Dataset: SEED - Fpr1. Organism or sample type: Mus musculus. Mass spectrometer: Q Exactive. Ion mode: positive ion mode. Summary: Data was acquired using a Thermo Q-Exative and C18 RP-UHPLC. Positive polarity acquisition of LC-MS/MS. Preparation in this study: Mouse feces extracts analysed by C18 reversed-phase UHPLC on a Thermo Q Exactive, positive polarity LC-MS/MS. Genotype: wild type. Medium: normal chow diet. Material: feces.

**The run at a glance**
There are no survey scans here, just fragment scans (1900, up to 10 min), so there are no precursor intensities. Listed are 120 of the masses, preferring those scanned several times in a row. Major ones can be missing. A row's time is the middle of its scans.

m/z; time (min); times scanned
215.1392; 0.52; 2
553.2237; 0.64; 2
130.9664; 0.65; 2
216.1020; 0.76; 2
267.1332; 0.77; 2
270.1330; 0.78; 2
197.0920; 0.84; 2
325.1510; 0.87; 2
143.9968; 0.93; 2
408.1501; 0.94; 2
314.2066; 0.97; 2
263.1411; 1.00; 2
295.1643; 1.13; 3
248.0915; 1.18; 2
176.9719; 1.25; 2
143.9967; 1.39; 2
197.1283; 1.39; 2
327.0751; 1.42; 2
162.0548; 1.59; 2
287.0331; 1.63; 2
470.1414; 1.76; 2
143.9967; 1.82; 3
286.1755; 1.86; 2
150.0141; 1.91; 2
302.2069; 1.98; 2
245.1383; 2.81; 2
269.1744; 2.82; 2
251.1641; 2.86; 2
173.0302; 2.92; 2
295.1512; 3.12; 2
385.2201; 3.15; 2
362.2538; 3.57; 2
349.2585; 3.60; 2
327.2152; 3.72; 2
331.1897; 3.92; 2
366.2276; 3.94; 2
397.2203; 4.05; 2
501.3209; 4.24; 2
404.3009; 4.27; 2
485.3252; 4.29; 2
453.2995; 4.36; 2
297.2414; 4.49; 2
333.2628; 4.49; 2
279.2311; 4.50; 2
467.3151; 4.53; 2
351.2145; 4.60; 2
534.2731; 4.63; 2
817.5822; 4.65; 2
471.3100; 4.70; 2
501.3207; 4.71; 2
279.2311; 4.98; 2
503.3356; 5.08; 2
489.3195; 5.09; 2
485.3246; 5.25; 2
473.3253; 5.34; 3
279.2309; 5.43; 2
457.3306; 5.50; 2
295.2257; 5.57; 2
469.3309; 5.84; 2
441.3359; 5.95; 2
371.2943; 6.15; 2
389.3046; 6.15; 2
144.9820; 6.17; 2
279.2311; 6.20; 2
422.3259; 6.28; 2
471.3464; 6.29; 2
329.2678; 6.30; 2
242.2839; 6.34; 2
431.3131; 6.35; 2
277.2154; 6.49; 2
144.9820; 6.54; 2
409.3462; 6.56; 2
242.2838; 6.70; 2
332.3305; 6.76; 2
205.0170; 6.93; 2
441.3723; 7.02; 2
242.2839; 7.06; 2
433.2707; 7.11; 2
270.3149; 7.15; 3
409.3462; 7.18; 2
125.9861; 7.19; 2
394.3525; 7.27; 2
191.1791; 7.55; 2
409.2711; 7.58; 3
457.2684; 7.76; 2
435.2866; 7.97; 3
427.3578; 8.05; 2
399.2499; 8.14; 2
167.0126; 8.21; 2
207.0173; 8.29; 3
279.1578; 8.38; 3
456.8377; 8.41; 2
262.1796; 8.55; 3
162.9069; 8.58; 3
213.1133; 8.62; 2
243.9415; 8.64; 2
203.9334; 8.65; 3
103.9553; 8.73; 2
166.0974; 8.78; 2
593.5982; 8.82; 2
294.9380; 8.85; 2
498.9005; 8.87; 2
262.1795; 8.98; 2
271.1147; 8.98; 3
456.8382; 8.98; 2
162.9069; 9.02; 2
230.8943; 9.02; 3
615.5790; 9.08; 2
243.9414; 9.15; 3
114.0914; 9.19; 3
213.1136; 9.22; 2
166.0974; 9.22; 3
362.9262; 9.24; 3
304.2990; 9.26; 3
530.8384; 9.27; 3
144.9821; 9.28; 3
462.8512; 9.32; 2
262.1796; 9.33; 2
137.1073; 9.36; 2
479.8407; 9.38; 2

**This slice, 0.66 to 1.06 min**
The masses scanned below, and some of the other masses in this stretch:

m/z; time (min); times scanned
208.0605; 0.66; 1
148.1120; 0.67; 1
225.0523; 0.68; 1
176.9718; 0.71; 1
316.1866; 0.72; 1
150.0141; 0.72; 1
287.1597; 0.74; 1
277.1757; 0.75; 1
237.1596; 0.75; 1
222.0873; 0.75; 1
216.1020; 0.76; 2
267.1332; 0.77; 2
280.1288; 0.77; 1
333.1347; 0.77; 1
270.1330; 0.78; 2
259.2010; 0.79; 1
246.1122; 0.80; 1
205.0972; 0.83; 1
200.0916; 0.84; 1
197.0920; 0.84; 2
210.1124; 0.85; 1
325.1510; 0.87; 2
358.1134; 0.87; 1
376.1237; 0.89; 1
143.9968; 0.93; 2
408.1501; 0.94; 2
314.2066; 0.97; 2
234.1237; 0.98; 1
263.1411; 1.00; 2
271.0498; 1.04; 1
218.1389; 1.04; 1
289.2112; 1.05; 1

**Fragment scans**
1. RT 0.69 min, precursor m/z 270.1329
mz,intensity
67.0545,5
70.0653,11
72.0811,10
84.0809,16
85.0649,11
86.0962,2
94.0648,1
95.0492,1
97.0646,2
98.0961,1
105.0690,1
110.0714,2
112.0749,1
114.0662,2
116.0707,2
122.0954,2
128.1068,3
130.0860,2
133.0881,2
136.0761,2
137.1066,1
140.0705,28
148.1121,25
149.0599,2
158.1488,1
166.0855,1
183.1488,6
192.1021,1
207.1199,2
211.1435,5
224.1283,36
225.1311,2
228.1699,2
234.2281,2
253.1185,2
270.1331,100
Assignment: Best ion formula, uncertain: C13H20NO5+. Estimated probability 0.82.
Fragment ions: 67.0545: C5H7+; 70.0653: C4H8N+; 72.0811: C4H10N+; 84.0809: C5H10N+; 85.0649: C5H9O+; 86.0962: C5H12N+; 95.0492: C6H7O+; 97.0646: C6H9O+; 116.0707: C5H10NO2+; 128.1068: C7H14NO+; 130.0860: C6H12NO2+; 136.0761: C8H10NO+; 140.0705: C7H10NO2+; 148.1121: C10H14N+; 149.0599: C9H9O2+; 224.1283: C12H18NO3+ (CH2O2 lost); 270.1331: precursor

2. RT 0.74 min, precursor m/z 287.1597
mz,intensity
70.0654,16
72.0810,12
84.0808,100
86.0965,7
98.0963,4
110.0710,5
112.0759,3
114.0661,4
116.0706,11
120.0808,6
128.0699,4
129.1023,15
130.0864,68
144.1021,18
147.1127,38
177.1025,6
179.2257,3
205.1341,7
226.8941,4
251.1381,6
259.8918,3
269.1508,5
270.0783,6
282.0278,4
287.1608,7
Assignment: Likely formula C13H22N2O5 ([M+H]+, ion C13H23N2O5+). Estimated probability 0.73. Class: Carboxylic acids and derivatives.
Fragment ions: 70.0654: C4H8N+; 72.0810: C4H10N+; 84.0808: C5H10N+; 86.0965: C5H12N+; 116.0706: C5H10NO2+; 120.0808: C8H10N+; 128.0699: C6H10NO2+; 129.1023: C6H13N2O+; 130.0864: C6H12NO2+; 144.1021: C7H14NO2+; 147.1127: C6H15N2O2+; 177.1025: C10H13N2O+; 205.1341: C12H17N2O+; 251.1381: C13H19N2O3+ (2 H2O lost); 269.1508: C13H21N2O4+ (H2O lost); 287.1608: precursor

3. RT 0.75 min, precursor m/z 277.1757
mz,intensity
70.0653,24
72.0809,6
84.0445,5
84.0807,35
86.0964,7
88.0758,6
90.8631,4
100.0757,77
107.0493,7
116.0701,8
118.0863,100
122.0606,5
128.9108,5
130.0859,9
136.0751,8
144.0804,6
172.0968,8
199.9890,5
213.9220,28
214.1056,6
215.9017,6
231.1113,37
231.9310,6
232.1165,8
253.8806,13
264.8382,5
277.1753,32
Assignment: Likely formula C12H24N2O5 ([M+H]+, ion C12H25N2O5+). Estimated probability 0.89. Class: Carboxylic acids and derivatives. This scan alone may not settle the call.
Fragment ions: 70.0653: C4H8N+; 72.0809: C4H10N+; 84.0445: C4H6NO+; 84.0807: C5H10N+; 86.0964: C5H12N+; 88.0758: C4H10NO+; 100.0757: C5H10NO+; 107.0493: C7H7O+; 116.0701: C5H10NO2+; 118.0863: C5H12NO2+; 122.0606: C7H8NO+; 130.0859: C6H12NO2+; 136.0751: C8H10NO+; 144.0804: C10H10N+; 172.0968: C8H14NO3+; 277.1753: precursor

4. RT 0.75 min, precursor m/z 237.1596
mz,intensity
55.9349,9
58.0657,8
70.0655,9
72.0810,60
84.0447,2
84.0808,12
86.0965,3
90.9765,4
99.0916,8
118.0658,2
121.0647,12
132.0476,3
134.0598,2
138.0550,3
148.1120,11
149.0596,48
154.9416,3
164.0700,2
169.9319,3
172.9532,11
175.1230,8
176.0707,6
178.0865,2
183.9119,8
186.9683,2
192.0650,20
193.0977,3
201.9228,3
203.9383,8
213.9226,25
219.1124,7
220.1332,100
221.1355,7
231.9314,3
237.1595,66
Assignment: Likely formula C13H20N2O2 ([M+H]+, ion C13H21N2O2+). Estimated probability 0.93.
Fragment ions: 58.0657: C3H8N+; 70.0655: C4H8N+; 72.0810: C4H10N+; 84.0808: C5H10N+; 99.0916: C5H11N2+; 121.0647: C8H9O+; 148.1120: C10H14N+ (C3H7NO2 lost); 149.0596: C9H9O2+ (C4H12N2 lost); 175.1230: C11H15N2+ (C2H6O2 lost); 220.1332: C13H18NO2+ (NH3 lost); 237.1595: precursor
Candidates for C13H20N2O2 [M+H]+, with the chance of each: 25% N-(4-aminobutyl)-3-(4-hydroxyphenyl)propanimidic acid, NCCCCNC(=O)CCc1ccc(O)cc1; 10% NCCCCNC(=O)CCc1cccc(O)c1 (in silico); 8% N-(4-aminobutyl)-3-(2-hydroxyphenyl)propanamide, NCCCCNC(=O)CCc1ccccc1O; 57% something else

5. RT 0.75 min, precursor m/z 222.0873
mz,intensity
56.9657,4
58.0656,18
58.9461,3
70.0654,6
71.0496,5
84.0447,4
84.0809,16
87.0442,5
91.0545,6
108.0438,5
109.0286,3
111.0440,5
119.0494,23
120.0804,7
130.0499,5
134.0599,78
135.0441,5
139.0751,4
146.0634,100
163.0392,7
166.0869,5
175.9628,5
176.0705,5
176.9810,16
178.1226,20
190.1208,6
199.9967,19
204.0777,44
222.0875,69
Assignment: Ion formula C10H12N3O3+; adduct and structure open. This scan alone may not settle the call.

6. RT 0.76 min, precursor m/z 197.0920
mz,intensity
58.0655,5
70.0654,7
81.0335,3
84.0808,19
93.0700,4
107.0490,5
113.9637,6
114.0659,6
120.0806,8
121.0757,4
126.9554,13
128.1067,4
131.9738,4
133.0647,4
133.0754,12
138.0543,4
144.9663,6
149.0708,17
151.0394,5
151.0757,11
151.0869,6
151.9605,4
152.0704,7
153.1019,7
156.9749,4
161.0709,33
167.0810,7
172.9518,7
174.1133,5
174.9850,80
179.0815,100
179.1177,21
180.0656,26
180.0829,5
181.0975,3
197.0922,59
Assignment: Ion formula C9H13N2O3+; adduct and structure open. Estimated probability 0.98.
Fragment ions: 58.0655: C3H8N+; 70.0654: C4H8N+; 84.0808: C5H10N+; 107.0490: C7H7O+ (C2H6N2O2 lost); 120.0806: C8H10N+ (CH3NO3 lost); 121.0757: C7H9N2+ (C2H4O3 lost); 133.0754: C8H9N2+ (CH2O2 + H2O lost); 149.0708: C8H9N2O+ (CH4O2 lost); 151.0394: C8H7O3+ (CH6N2 lost); 151.0869: C8H11N2O+ (CH2O2 lost); 152.0704: C8H10NO2+ (CH3NO lost); 153.1019: C8H13N2O+ (CO2 lost); 161.0709: C9H9N2O+ (2 H2O lost); 167.0810: C8H11N2O2+ (CH2O lost); 179.0815: C9H11N2O2+ (H2O lost); 180.0656: C9H10NO3+ (NH3 lost); 197.0922: precursor

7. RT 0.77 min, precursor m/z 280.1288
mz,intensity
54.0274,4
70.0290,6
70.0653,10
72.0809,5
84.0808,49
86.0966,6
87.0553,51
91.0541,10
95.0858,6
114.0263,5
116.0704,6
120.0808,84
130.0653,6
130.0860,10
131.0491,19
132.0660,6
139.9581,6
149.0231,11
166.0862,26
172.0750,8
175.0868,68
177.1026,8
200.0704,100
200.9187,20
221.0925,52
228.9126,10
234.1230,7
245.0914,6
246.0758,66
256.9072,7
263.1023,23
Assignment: asparaginyl-phenylalanine, C13H17N3O4, [M+H]+, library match (level 2). SMILES NC(=O)CC(N)C(=O)NC(Cc1ccccc1)C(=O)O. (Carboxylic acids and derivatives).
Fragment ions: 70.0290: C3H4NO+; 70.0653: C4H8N+; 72.0809: C4H10N+; 84.0808: C5H10N+; 86.0966: C5H12N+; 87.0553: C3H7N2O+; 91.0541: C7H7+ benzyl/tropylium; 120.0808: C8H10N+ phenylalanine immonium; 130.0653: C9H8N+; 130.0860: C6H12NO2+; 131.0491: C9H7O+; 149.0231: C8H5O3+; 166.0862: C9H12NO2+ (piece *NC(Cc1ccccc1)C(=O)O); 172.0750: C11H10NO+; 175.0868: C10H11N2O+; 177.1026: C10H13N2O+; 200.0704: C12H10NO2+; 221.0925: C11H13N2O3+ (piece *C(N)C(=O)NC(Cc1ccccc1)C(=O)O); 234.1230: C12H16N3O2+ (CH2O2 lost); 245.0914: C13H13N2O3+ (H2O + NH3 lost); 263.1023: C13H15N2O4+ (NH3 lost)

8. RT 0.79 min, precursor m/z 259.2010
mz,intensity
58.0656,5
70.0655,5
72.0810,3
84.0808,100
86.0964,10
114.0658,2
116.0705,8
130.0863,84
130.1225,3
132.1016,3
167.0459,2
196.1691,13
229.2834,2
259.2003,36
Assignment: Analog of Lys-C8:0 (CCCCCCCC(=O)NC(CCCCN)C(=O)O); mass difference -14.0157, -CH2. 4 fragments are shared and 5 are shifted. So [M+H]+ of C13H26N2O3. Likely change: one CH2 fewer (demethylated form or lower homolog). The scaffold is a hypothesis.
Fragment ions: 58.0656: C3H8N+; 70.0655: C4H8N+; 72.0810: C4H10N+; 84.0808: C5H10N+; 86.0964: C5H12N+; 116.0705: C5H10NO2+; 130.0863: C6H12NO2+; 130.1225: C7H16NO+; 196.1691: C12H22NO+ (CH5NO2 lost); 259.2003: precursor

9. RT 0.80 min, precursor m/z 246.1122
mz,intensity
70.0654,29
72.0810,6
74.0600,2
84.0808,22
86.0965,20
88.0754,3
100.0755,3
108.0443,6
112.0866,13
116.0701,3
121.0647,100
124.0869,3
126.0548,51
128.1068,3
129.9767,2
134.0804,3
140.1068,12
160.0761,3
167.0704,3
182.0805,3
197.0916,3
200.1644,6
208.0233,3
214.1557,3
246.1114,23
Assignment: Ion formula C14H16NO3+; adduct and structure open. Estimated probability 0.97.
Fragment ions: 70.0654: C4H8N+; 72.0810: C4H10N+; 84.0808: C5H10N+; 108.0443: C6H6NO+; 121.0647: C8H9O+; 126.0548: C6H8NO2+; 246.1114: precursor

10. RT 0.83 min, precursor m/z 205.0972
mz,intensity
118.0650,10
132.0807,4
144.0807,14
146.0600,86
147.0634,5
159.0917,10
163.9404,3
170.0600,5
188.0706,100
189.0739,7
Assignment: Level 2: Tryptophan | C11H12N2O2 | [M+H]+ | NC(Cc1c[nH]c2ccccc12)C(=O)O Could also be O=C(O)CNCc1c[nH]c2ccccc12. Compound class: Indoles and derivatives.
Fragment ions: 118.0650: C8H8N+ (C3H5NO2 lost); 132.0807: C9H10N+ (C2H3NO2 lost); 144.0807: C10H10N+ (CH3NO2 lost); 146.0600: C9H8NO+ (C2H5NO lost); 159.0917: C10H11N2+ (CH2O2 lost); 170.0600: C11H8NO+ (H2O + NH3 lost); 188.0706: C11H10NO2+ (NH3 lost)

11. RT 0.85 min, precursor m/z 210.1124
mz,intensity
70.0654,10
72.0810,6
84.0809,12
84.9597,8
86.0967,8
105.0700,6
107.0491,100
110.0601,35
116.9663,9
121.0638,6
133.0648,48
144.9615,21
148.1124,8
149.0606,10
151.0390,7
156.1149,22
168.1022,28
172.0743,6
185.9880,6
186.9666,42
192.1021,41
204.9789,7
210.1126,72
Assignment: Ion formula C11H16NO3+; adduct and structure open. Estimated probability 0.99.
Fragment ions: 70.0654: C4H8N+; 72.0810: C4H10N+; 84.0809: C5H10N+; 86.0967: C5H12N+; 105.0700: C8H9+; 107.0491: C7H7O+; 110.0601: C6H8NO+; 121.0638: C8H9O+ (C3H7NO2 lost); 133.0648: C9H9O+ (C2H7NO2 lost); 148.1124: C10H14N+ (CH2O3 lost); 149.0606: C9H9O2+ (C2H7NO lost); 151.0390: C8H7O3+ (C3H9N lost); 168.1022: C9H14NO2+ (C2H2O lost); 192.1021: C11H14NO2+ (H2O lost); 210.1126: precursor

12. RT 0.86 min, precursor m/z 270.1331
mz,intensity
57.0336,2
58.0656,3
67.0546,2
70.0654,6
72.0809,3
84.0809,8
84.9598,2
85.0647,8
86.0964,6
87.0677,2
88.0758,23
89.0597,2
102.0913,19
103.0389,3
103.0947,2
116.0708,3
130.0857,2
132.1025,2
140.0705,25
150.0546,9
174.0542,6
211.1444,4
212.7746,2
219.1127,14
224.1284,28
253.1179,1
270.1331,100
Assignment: Best ion formula, uncertain: C13H20NO5+. This scan alone may not settle the call. Estimated probability 0.65.
Fragment ions: 57.0336: C3H5O+; 58.0656: C3H8N+; 67.0546: C5H7+; 70.0654: C4H8N+; 72.0809: C4H10N+; 84.0809: C5H10N+; 85.0647: C5H9O+; 86.0964: C5H12N+; 88.0758: C4H10NO+; 89.0597: C4H9O2+; 102.0913: C5H12NO+; 103.0389: C4H7O3+; 116.0708: C5H10NO2+; 130.0857: C6H12NO2+; 132.1025: C6H14NO2+; 140.0705: C7H10NO2+; 150.0546: C8H8NO2+; 174.0542: C10H8NO2+; 224.1284: C12H18NO3+ (CH2O2 lost); 270.1331: precursor

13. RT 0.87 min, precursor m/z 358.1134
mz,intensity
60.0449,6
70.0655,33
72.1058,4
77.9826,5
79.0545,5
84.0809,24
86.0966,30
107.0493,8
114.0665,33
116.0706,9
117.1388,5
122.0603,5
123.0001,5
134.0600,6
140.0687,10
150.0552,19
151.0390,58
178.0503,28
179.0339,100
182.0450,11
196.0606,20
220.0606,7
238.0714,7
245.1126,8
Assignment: Ion formula C15H20NO9+; adduct and structure open. Estimated probability 1.00. Class: Carboxylic acids and derivatives.
Fragment ions: 60.0449: C2H6NO+; 70.0655: C4H8N+; 79.0545: C6H7+; 84.0809: C5H10N+; 86.0966: C5H12N+; 107.0493: C7H7O+; 122.0603: C7H8NO+; 134.0600: C8H8NO+; 150.0552: C8H8NO2+; 151.0390: C8H7O3+; 178.0503: C9H8NO3+; 179.0339: C9H7O4+; 182.0450: C8H8NO4+; 196.0606: C9H10NO4+; 220.0606: C11H10NO4+; 238.0714: C11H12NO5+

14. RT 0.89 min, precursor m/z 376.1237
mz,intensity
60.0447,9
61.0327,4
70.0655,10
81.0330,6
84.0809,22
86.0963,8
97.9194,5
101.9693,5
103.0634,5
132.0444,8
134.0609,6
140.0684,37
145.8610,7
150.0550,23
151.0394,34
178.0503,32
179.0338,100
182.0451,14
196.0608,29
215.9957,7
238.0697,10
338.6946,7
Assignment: Likely formula C15H21NO10 ([M+H]+, ion C15H22NO10+). Estimated probability 0.94.
Fragment ions: 60.0447: C2H6NO+; 70.0655: C4H8N+; 81.0330: C5H5O+; 84.0809: C5H10N+; 86.0963: C5H12N+; 132.0444: C8H6NO+; 134.0609: C8H8NO+; 150.0550: C8H8NO2+; 151.0394: C8H7O3+; 178.0503: C9H8NO3+; 179.0338: C9H7O4+; 182.0451: C8H8NO4+; 196.0608: C9H10NO4+; 238.0697: C11H12NO5+

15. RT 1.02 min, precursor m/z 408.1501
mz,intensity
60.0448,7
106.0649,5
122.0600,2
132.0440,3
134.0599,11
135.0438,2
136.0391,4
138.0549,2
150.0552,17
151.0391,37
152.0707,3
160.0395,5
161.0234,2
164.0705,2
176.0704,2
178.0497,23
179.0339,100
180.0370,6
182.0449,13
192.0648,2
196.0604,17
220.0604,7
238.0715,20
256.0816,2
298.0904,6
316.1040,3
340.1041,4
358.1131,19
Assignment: Ion formula C16H26NO11+; adduct and structure open. Estimated probability 0.99. Class: Organooxygen compounds.
Fragment ions: 60.0448: C2H6NO+; 106.0649: C7H8N+; 134.0599: C8H8NO+; 136.0391: C7H6NO2+; 150.0552: C8H8NO2+; 151.0391: C8H7O3+; 160.0395: C9H6NO2+; 178.0497: C9H8NO3+; 179.0339: C9H7O4+; 182.0449: C8H8NO4+; 196.0604: C9H10NO4+; 220.0604: C11H10NO4+; 358.1131: C15H20NO9+

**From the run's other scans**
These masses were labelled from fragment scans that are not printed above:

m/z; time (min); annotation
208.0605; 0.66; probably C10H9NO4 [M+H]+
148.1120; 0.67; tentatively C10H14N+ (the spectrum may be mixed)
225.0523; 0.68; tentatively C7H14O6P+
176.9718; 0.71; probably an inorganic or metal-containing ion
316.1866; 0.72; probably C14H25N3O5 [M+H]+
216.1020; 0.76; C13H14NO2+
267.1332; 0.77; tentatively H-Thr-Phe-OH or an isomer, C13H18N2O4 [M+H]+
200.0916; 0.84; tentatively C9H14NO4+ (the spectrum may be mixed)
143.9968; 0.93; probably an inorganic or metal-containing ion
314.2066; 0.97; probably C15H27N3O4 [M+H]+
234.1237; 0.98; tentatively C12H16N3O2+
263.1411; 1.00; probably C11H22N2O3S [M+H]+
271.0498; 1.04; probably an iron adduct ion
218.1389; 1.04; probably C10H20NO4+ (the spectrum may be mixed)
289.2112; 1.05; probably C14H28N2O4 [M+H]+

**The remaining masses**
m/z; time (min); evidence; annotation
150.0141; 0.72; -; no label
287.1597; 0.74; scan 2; probably C13H22N2O5 [M+H]+
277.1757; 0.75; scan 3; probably C12H24N2O5 [M+H]+
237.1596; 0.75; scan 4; probably C13H20N2O2 [M+H]+
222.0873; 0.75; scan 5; probably C10H12N3O3+
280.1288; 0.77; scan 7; putatively asparaginyl-phenylalanine, C13H17N3O4 [M+H]+
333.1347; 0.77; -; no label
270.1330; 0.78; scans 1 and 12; tentatively C13H20NO5+
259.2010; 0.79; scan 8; probably C13H26N2O3 [M+H]+
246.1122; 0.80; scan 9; C14H16NO3+
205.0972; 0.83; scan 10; putatively Tryptophan or an isomer, C11H12N2O2 [M+H]+
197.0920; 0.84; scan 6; C9H13N2O3+
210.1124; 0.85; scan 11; C11H16NO3+
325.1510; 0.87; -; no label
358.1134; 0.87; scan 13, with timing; probably [M+H-H2O]+ of the molecule that gives 376.1237 (C15H21NO10)
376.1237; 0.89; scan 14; probably C15H21NO10 [M+H]+
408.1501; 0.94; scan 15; C16H26NO11+

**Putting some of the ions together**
- At 0.89 min, 2 masses probably come from one molecule, C15H21NO10: 376.1237 [M+H]+ and 358.1134 [M+H-H2O]+.